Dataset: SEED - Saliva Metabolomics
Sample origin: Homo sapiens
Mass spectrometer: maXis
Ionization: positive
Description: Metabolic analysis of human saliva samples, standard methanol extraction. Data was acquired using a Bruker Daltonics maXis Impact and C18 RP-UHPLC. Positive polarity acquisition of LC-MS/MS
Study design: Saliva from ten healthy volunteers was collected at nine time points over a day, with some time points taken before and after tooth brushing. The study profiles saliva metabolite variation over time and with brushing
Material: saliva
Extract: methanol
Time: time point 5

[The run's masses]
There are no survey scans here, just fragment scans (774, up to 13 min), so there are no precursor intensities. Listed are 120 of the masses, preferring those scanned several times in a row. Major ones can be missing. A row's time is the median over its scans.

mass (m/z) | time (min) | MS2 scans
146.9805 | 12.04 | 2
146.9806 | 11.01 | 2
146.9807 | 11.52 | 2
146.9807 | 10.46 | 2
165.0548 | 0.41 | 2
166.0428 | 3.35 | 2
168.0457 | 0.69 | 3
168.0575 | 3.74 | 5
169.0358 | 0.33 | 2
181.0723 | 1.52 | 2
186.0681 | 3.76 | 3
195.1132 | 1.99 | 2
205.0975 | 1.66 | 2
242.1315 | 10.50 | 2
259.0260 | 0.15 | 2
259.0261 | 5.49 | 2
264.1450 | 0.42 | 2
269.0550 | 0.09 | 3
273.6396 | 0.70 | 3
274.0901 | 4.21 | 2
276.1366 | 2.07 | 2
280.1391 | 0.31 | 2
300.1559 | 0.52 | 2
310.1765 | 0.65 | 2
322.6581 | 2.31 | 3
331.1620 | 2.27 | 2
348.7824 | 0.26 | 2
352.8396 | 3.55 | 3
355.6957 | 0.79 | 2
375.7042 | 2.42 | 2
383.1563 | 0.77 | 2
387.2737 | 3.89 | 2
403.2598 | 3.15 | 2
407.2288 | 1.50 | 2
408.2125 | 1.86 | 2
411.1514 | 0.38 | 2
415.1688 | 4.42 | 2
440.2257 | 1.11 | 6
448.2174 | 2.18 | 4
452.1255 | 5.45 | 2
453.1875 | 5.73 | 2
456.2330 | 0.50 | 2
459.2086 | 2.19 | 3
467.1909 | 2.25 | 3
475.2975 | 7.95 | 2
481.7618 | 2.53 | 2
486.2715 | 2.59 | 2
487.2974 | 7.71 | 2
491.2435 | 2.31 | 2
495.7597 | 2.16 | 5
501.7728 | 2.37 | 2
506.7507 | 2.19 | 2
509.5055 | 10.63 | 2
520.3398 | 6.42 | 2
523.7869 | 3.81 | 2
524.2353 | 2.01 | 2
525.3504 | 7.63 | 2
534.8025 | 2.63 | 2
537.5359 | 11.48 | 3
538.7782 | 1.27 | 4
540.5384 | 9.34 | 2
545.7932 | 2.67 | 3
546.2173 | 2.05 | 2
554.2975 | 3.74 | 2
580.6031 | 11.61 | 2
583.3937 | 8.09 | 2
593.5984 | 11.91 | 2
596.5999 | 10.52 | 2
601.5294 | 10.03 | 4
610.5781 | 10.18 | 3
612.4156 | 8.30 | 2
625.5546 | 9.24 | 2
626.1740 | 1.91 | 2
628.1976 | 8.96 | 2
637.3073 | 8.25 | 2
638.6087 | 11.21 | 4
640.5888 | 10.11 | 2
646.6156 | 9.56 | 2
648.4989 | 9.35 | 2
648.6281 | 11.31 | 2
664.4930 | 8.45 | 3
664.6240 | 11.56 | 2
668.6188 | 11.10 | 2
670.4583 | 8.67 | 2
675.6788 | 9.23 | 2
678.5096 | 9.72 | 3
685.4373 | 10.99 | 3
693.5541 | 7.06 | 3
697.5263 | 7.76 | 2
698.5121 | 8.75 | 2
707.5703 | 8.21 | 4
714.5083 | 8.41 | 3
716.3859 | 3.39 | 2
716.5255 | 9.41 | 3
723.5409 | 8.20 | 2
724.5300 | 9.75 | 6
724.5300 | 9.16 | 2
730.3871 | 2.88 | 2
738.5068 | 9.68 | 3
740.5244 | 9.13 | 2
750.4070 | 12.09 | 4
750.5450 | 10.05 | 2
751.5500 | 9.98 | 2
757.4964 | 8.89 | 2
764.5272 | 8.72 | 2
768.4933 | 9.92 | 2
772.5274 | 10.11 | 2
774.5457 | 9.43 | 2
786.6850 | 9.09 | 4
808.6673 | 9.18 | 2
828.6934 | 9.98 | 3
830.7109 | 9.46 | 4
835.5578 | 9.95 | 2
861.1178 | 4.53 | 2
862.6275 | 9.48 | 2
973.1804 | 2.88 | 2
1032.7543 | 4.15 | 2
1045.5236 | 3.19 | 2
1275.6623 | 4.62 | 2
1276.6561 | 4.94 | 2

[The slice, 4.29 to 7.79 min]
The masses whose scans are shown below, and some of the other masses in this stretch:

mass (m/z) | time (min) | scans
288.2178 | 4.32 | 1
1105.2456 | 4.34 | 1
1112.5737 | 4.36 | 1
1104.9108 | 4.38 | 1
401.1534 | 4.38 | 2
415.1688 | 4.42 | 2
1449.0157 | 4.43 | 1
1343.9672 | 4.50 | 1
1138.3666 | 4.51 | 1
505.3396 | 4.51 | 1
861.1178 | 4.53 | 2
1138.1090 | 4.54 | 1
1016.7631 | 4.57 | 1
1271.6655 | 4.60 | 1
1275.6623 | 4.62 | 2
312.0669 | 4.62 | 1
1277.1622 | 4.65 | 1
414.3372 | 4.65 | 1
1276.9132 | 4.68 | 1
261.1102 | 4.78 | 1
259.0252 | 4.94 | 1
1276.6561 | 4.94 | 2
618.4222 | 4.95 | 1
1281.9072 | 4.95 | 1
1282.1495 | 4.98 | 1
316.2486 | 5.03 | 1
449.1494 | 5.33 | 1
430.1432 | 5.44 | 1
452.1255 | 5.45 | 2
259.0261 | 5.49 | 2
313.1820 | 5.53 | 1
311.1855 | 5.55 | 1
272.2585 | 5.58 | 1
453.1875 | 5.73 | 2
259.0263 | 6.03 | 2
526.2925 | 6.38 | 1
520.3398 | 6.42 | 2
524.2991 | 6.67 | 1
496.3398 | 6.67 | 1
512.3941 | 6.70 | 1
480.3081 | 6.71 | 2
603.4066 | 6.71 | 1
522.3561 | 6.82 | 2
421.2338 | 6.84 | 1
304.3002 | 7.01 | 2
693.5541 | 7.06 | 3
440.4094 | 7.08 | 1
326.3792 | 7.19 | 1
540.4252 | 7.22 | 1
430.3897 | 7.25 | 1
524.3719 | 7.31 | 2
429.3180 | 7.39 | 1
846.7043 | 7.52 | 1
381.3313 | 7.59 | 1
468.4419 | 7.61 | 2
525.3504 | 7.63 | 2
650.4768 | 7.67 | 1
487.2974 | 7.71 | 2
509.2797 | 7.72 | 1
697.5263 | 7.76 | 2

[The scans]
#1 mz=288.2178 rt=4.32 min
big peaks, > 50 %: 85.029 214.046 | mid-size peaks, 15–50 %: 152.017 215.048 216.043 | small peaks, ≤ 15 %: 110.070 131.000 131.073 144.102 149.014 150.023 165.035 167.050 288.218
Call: Ion formula probably C15H30NO4+. Some main peaks are unassigned, so the spectrum may be mixed.

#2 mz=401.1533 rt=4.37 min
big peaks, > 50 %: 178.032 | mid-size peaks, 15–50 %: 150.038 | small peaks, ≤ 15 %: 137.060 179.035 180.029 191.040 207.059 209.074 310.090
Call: Likely N-Desmethyl Diltiazem, CNCCN1C(=O)C(OC(C)=O)C(c2ccc(OC)cc2)Sc2ccccc21 (C21H24N2O4S, [M+H]+). Confidence 0.75.
Assigned peaks:
- 137.060 C8H9O2+
- 150.038 C8H8NS+
- 178.032 C9H8NOS+
- 180.029 C8H6NO4+
- 207.059 C10H11N2OS+
- 310.090 C18H16NO2S+ (loss of C3H9NO2)
Chance of each structure for C21H24N2O4S [M+H]+:
- 0.75 N-Desmethyl Diltiazem, CNCCN1C(=O)C(OC(C)=O)C(c2ccc(OC)cc2)Sc2ccccc21
- 0.25 other

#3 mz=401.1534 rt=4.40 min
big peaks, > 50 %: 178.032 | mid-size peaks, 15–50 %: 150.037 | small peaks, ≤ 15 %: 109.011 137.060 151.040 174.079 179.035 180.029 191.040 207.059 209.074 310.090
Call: Likely N-Desmethyl Diltiazem, CNCCN1C(=O)C(OC(C)=O)C(c2ccc(OC)cc2)Sc2ccccc21 (C21H24N2O4S, [M+H]+). Confidence 0.75.
Assigned peaks:
- 150.037 C8H8NS+
- 178.032 C9H8NOS+
- 180.029 C8H6NO4+
- 207.059 C10H11N2OS+
- 310.090 C18H16NO2S+ (loss of C3H9NO2)
Chance of each structure for C21H24N2O4S [M+H]+:
- 0.75 N-Desmethyl Diltiazem, CNCCN1C(=O)C(OC(C)=O)C(c2ccc(OC)cc2)Sc2ccccc21
- 0.25 other

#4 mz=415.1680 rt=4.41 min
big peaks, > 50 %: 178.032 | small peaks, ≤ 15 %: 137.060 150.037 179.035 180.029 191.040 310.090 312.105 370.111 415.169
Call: [M+H]+, C22H26N2O4S, COc1ccc(C2Sc3ccccc3N(CCN(C)C)C(=O)C2OC(C)=O)cc1, Diltiazem [level 2].
Assigned peaks:
- 137.060 C8H9O2+
- 150.037 C8H8NS+
- 178.032 C9H8NOS+
- 180.029 C8H6NO4+
- 310.090 C18H16NO2S+
- 312.105 C18H18NO2S+
- 370.111 C20H20NO4S+ (loss of C2H7N)
- 415.169 precursor

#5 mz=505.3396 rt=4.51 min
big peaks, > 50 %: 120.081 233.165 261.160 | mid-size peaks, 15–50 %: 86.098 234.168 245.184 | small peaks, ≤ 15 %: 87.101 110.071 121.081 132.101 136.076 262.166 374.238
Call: Composition C27H45N4O5+; not identified further. Confidence 0.99.
Assigned peaks:
- 86.098 C5H12N+
- 120.081 C8H10N+
- 136.076 C8H10NO+
- 233.165 C14H21N2O+
- 261.160 C15H21N2O2+

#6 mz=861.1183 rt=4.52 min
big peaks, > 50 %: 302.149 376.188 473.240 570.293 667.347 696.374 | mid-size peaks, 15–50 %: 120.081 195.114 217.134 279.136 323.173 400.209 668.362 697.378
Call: Fragments with one fitting formula: 120.081 C8H10N+. No formula scored well. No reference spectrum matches.

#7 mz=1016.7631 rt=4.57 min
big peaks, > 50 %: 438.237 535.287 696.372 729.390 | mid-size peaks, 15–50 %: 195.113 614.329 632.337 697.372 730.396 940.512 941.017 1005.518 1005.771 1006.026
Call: No formula scored well. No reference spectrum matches.

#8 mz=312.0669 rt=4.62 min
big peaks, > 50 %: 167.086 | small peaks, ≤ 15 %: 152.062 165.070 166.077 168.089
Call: Tentatively Adrafinil, O=C(CS(=O)C(c1ccccc1)c1ccccc1)NO (C15H15NO3S, [M+Na]+). Confidence 0.62.
Assigned peaks:
- 152.062 C12H8+•
- 167.086 C13H11+
Chance of each structure for C15H15NO3S [M+Na]+:
- 0.62 Adrafinil, O=C(CS(=O)C(c1ccccc1)c1ccccc1)NO
- 0.38 other

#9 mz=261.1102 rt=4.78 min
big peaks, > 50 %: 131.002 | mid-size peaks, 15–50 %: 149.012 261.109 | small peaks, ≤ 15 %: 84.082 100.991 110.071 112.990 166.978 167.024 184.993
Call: Probably not a sample metabolite as such: calcium adduct ion, CaC7H22N2O4Na+. Confidence 0.60.

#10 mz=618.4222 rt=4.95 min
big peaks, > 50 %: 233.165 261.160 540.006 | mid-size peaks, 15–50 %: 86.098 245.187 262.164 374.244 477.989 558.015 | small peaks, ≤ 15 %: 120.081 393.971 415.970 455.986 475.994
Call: Ion C33H56N5O6+, likely [M+H]+ of C33H55N5O6; structure open. Confidence 0.96.
Assigned peaks:
- 86.098 C5H12N+
- 120.081 C8H10N+
- 233.165 C14H21N2O+
- 245.187 C12H25N2O3+
- 261.160 C15H21N2O2+
- 374.244 C21H32N3O3+

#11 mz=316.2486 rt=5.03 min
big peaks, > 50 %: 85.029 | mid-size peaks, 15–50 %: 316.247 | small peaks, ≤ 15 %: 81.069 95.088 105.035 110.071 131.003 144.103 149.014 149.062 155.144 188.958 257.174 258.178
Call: CAR 10:0, C17H33NO4, [M+H]+; acylcarnitine by its class-specific fragments.
Assigned peaks:
- 81.069 C6H9+
- 85.029 C4H5O2+
- 144.103 C7H14NO2+
- 155.144 C10H19O+
- 316.247 precursor

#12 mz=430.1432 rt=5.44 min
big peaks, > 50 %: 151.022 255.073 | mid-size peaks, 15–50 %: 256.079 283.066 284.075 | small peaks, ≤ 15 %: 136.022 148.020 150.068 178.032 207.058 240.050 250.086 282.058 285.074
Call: Ranked ion formulas (unconfirmed): C21H24N3O5S+, score 0.41. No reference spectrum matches.

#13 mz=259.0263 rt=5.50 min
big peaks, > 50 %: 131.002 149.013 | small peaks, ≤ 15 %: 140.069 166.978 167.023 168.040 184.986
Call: Likely metal adduct ion. Confidence 0.82.

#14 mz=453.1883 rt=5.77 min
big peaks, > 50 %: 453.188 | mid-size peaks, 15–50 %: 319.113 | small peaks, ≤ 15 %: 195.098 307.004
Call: Ion C24H30NaO7+, likely [M+Na]+ of C24H30O7; structure open. Another ion of the same compound would help confirm this. Confidence 0.86.
Assigned peaks:
- 195.098 C9H16NaO3+
- 453.188 precursor

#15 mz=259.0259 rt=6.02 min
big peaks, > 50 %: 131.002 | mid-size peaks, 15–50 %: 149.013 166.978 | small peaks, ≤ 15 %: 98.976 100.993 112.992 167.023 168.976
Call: Likely metal adduct ion. Confidence 0.82.

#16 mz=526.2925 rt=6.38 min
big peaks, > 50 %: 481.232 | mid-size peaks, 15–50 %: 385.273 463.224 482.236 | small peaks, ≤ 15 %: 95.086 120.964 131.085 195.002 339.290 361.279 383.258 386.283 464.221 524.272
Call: Lipid: LPE 22:6 (C27H44NO7P, [M+H]+).
Assigned peaks:
- 95.086 C7H11+
- 131.085 C10H11+
- 339.290 C21H39O3+
- 386.283 C21H41NO3P+
- 463.224 C25H36O6P+
- 464.221 C24H35NO6P+

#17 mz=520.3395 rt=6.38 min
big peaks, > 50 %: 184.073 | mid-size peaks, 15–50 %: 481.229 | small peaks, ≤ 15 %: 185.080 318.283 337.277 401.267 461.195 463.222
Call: Likely the lipid LPC 18:2 (C26H50NO7P, [M+H]+). Confidence 0.72.
Assigned peaks:
- 184.073 C5H15NO4P+

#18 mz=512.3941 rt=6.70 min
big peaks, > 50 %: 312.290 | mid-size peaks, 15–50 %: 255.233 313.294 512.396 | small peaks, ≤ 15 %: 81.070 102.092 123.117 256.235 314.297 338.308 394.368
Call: Ion C29H54NO6+, likely [M+H]+ of C29H53NO6; structure open. Confidence 0.75.
Assigned peaks:
- 102.092 C5H12NO+
- 123.117 C9H15+
- 255.233 C16H31O2+
- 312.290 C19H38NO2+
- 338.308 C21H40NO2+
- 512.396 precursor
Chance of each structure for C29H53NO6 [M+H]+:
- 0.17 CCCCCCCCCCCCCC(=O)OCCN1C(C)(C)CC(OC(=O)CCC(=O)O)CC1(C)C (in silico)
- 0.83 other

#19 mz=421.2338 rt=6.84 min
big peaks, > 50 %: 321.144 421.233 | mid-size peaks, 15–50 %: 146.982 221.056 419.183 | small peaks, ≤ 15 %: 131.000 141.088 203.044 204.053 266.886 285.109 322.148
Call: Ion C18H39NaO7P+, likely [M+Na]+ of C18H39O7P; structure open. Confidence 0.97.
Assigned peaks:
- 146.982 C2H5NaO4P+
- 203.044 C6H13NaO4P+
- 221.056 C6H15NaO5P+
- 321.144 C12H27NaO6P+
- 421.233 precursor
Chance of each structure for C18H39O7P [M+Na]+:
- 0.17 Tri(butoxyethyl)phosphate, CCCCOCCOP(=O)(OCCOCCCC)OCCOCCCC
- 0.83 other

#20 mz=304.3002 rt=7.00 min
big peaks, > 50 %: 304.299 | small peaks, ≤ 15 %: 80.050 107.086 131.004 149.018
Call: Composition C21H38N+; not identified further. Confidence 1.00.
Assigned peaks:
- 80.050 C5H6N+
- 107.086 C8H11+
- 304.299 precursor

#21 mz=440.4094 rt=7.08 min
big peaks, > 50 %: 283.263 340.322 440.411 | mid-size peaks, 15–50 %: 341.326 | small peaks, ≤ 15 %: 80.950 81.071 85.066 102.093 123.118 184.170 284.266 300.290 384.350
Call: Ion C27H54NO3+, likely [M+H]+ of C27H53NO3; structure open. Confidence 0.95.
Assigned peaks:
- 85.066 C5H9O+
- 102.093 C5H12NO+
- 283.263 C18H35O2+
- 300.290 C18H38NO2+
- 340.322 C21H42NO2+
- 440.411 precursor
Chance of each structure for C27H53NO3 [M+H]+:
- 0.20 CCCCCCCCCCCCCCCC(=O)OCCN1C(C)(C)CC(O)CC1(C)C (in silico)
- 0.80 other

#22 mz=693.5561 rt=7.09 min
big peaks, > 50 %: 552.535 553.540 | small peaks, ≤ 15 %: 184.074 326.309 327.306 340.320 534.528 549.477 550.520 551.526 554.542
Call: Lipid PE-Cer 35:0;O3 (C37H77N2O7P, [M+H]+); chains and positions are not fixed. Confidence 0.91.
Assigned peaks:
- 534.528 C35H68NO2+
- 550.520 C35H68NO3+
- 552.535 C35H70NO3+

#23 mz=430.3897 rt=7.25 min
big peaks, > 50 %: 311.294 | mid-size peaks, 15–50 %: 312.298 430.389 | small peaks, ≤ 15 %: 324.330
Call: [M]+ of C25H52NO4; a weak lead is bis(2-hydroxyethyl)-methyl-(2-octadecanoyloxyethyl)azanium, CCCCCCCCCCCCCCCCCC(=O)OCC[N+](C)(CCO)CCO or something close to it. Confidence 0.62.
Assigned peaks:
- 311.294 C20H39O2+
- 430.389 precursor

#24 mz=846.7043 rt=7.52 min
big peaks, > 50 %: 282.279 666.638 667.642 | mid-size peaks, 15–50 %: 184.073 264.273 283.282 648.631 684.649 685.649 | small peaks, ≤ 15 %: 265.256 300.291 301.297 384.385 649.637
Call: Ion C48H96NO10+, likely [M+H]+ of C48H95NO10; structure open. Confidence 0.99.
Assigned peaks:
- 282.279 C18H36NO+
- 300.291 C18H38NO2+
- 384.385 C24H50NO2+
- 648.631 C42H82NO3+
- 666.638 C42H84NO4+
- 667.642 C46H83O2+
- 684.649 C42H86NO5+
- 685.649 C46H85O3+

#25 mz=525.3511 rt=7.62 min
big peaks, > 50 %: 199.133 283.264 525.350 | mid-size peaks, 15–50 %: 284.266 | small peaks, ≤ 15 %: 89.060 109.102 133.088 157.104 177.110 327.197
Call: Fragments with one fitting formula: 109.102 C8H13+, 89.060 C4H9O2+. No formula scored well. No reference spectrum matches.

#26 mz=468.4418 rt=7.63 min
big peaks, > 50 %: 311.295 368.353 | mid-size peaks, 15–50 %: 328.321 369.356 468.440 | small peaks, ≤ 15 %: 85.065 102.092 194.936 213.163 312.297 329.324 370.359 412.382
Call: [M+H]+ of C29H57NO3; a weak lead is CCCCCCCCCCCCCCCCCC(=O)OCCN1C(C)(C)CC(O)CC1(C)C or something close to it. Confidence 0.63.
Assigned peaks:
- 85.065 C5H9O+
- 102.092 C5H12NO+
- 311.295 C20H39O2+
- 328.321 C20H42NO2+
- 368.353 C23H46NO2+
- 468.440 precursor

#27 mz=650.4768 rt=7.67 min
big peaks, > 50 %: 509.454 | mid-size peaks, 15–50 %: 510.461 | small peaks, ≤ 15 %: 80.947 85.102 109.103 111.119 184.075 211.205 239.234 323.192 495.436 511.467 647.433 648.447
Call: Formula only (level 4): ion C34H69NO8P+; adduct uncertain.
Assigned peaks:
- 85.102 C6H13+
- 184.075 C12H10NO+
- 211.205 C14H27O+

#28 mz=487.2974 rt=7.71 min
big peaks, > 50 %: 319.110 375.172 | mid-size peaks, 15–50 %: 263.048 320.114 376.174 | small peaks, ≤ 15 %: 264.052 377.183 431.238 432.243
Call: Tentatively CC(C)(C)c1cc2c(c(C(C)(C)C)c1)OP(=O)(O)Oc1c(cc(C(C)(C)C)cc1C(C)(C)C)C2 (C29H43O4P, [M+H]+). Confidence 0.53. Class: Organic phosphoric acids and derivatives.
Assigned peaks:
- 263.048 C13H12O4P+
- 319.110 C17H20O4P+
- 375.172 C21H28O4P+
- 431.238 C25H36O4P+ (loss of C4H8)
Chance of each structure for C29H43O4P [M+H]+:
- 0.53 CC(C)(C)c1cc2c(c(C(C)(C)C)c1)OP(=O)(O)Oc1c(cc(C(C)(C)C)cc1C(C)(C)C)C2
- 0.04 CC(C)(C)c1ccc2c(C(C)(C)C)c1Cc1c(C(C)(C)C)ccc(c1C(C)(C)C)OP(=O)(O)O2
- 0.04 COP1(=O)Oc2c(cc(C(C)(C)C)cc2C(C)(C)C)-c2cc(C(C)(C)C)cc(C(C)(C)C)c2O1
- 0.04 CC(C)(C)c1cc2c(c(C(C)(C)C)c1)Cc1c(cc(C(C)(C)C)cc1C(C)(C)C)OP(=O)(O)O2
- 0.35 other

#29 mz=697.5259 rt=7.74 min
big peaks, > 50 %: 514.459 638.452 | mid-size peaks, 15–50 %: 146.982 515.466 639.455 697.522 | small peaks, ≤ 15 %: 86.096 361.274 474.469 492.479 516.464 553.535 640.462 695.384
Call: Lipid SM 32:1;O2 (C37H75N2O6P, [M+Na]+); chains and positions are not fixed. Confidence 0.95.
Assigned peaks:
- 86.096 C5H12N+
- 146.982 C2H5NaO4P+
- 514.459 C32H61NNaO2+
- 553.535 C34H69N2O3+
- 638.452 C34H66NNaO6P+ (loss of C3H9N)
- 697.522 precursor

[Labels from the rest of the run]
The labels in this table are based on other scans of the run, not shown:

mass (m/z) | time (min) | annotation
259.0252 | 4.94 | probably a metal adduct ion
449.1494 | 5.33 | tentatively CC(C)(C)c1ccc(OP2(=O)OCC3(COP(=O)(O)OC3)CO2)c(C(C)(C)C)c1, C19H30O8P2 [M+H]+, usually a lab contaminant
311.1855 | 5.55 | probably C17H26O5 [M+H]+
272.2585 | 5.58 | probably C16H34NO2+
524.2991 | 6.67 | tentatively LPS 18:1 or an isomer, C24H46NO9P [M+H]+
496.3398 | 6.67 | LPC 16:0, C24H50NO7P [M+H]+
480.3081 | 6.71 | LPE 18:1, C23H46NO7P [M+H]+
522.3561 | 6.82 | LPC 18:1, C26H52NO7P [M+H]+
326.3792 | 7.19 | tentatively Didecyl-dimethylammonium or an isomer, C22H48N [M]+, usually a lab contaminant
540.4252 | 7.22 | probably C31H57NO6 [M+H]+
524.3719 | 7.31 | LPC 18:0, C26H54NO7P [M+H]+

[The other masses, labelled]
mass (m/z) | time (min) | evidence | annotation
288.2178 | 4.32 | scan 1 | tentatively C15H30NO4+ (the spectrum may be mixed)
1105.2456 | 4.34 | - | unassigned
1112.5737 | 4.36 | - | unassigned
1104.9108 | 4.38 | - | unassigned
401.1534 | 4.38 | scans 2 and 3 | likely N-Desmethyl Diltiazem, C21H24N2O4S [M+H]+
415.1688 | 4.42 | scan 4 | putatively Diltiazem, C22H26N2O4S [M+H]+
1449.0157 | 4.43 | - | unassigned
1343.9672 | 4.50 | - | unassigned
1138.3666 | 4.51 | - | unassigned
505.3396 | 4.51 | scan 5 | C27H45N4O5+
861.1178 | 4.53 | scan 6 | unassigned
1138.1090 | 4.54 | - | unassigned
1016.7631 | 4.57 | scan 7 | unassigned
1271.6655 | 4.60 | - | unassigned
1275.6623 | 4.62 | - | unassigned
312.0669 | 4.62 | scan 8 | tentatively Adrafinil, C15H15NO3S [M+Na]+
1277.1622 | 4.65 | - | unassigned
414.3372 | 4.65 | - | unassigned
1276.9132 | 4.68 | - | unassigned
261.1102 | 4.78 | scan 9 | probably a calcium adduct ion
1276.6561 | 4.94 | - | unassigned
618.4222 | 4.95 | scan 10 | probably C33H55N5O6 [M+H]+
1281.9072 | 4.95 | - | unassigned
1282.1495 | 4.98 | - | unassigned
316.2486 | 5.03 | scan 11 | CAR 10:0, C17H33NO4 [M+H]+
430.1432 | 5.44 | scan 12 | unassigned
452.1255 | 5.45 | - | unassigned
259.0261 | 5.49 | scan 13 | probably a metal adduct ion
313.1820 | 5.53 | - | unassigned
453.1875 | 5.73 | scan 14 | probably C24H30O7 [M+Na]+
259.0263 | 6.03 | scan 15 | probably a metal adduct ion
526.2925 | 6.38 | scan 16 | LPE 22:6, C27H44NO7P [M+H]+
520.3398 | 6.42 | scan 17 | likely LPC 18:2, C26H50NO7P [M+H]+
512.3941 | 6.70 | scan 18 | probably C29H53NO6 [M+H]+
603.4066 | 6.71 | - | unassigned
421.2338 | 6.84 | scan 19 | probably C18H39O7P [M+Na]+
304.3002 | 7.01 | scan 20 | C21H38N+
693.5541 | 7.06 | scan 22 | PE-Cer 35:0;O3, C37H77N2O7P [M+H]+
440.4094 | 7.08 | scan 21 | probably C27H53NO3 [M+H]+
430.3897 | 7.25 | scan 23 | tentatively bis(2-hydroxyethyl)-methyl-(2-octadecanoyloxyethyl)azanium or an isomer, C25H52NO4 [M]+, usually a lab contaminant
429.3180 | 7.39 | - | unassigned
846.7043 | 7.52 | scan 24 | probably C48H95NO10 [M+H]+
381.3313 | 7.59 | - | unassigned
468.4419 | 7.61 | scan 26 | tentatively CCCCCCCCCCCCCCCCCC(=O)OCCN1C(C)(C)CC(O)CC1(C)C or an isomer, C29H57NO3 [M+H]+, usually a lab contaminant
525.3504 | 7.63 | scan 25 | unassigned
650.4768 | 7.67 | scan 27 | C34H69NO8P+
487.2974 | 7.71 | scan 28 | tentatively CC(C)(C)c1cc2c(c(C(C)(C)C)c1)OP(=O)(O)Oc1c(cc(C(C)(C)C)cc1C(C)(C)C)C2, C29H43O4P [M+H]+, usually a lab contaminant
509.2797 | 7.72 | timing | probably [M+Na]+ of the molecule that gives 487.2974 (C29H43O4P), usually a lab contaminant
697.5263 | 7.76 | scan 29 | SM 32:1;O2, C37H75N2O6P [M+Na]+

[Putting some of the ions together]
- At 7.71 min, 2 masses probably come from one molecule, tentatively CC(C)(C)c1cc2c(c(C(C)(C)C)c1)OP(=O)(O)Oc1c(cc(C(C)(C)C)cc1C(C)(C)C)C2 (C29H43O4P), usually a lab contaminant: 487.2974 [M+H]+ and 509.2797 [M+Na]+.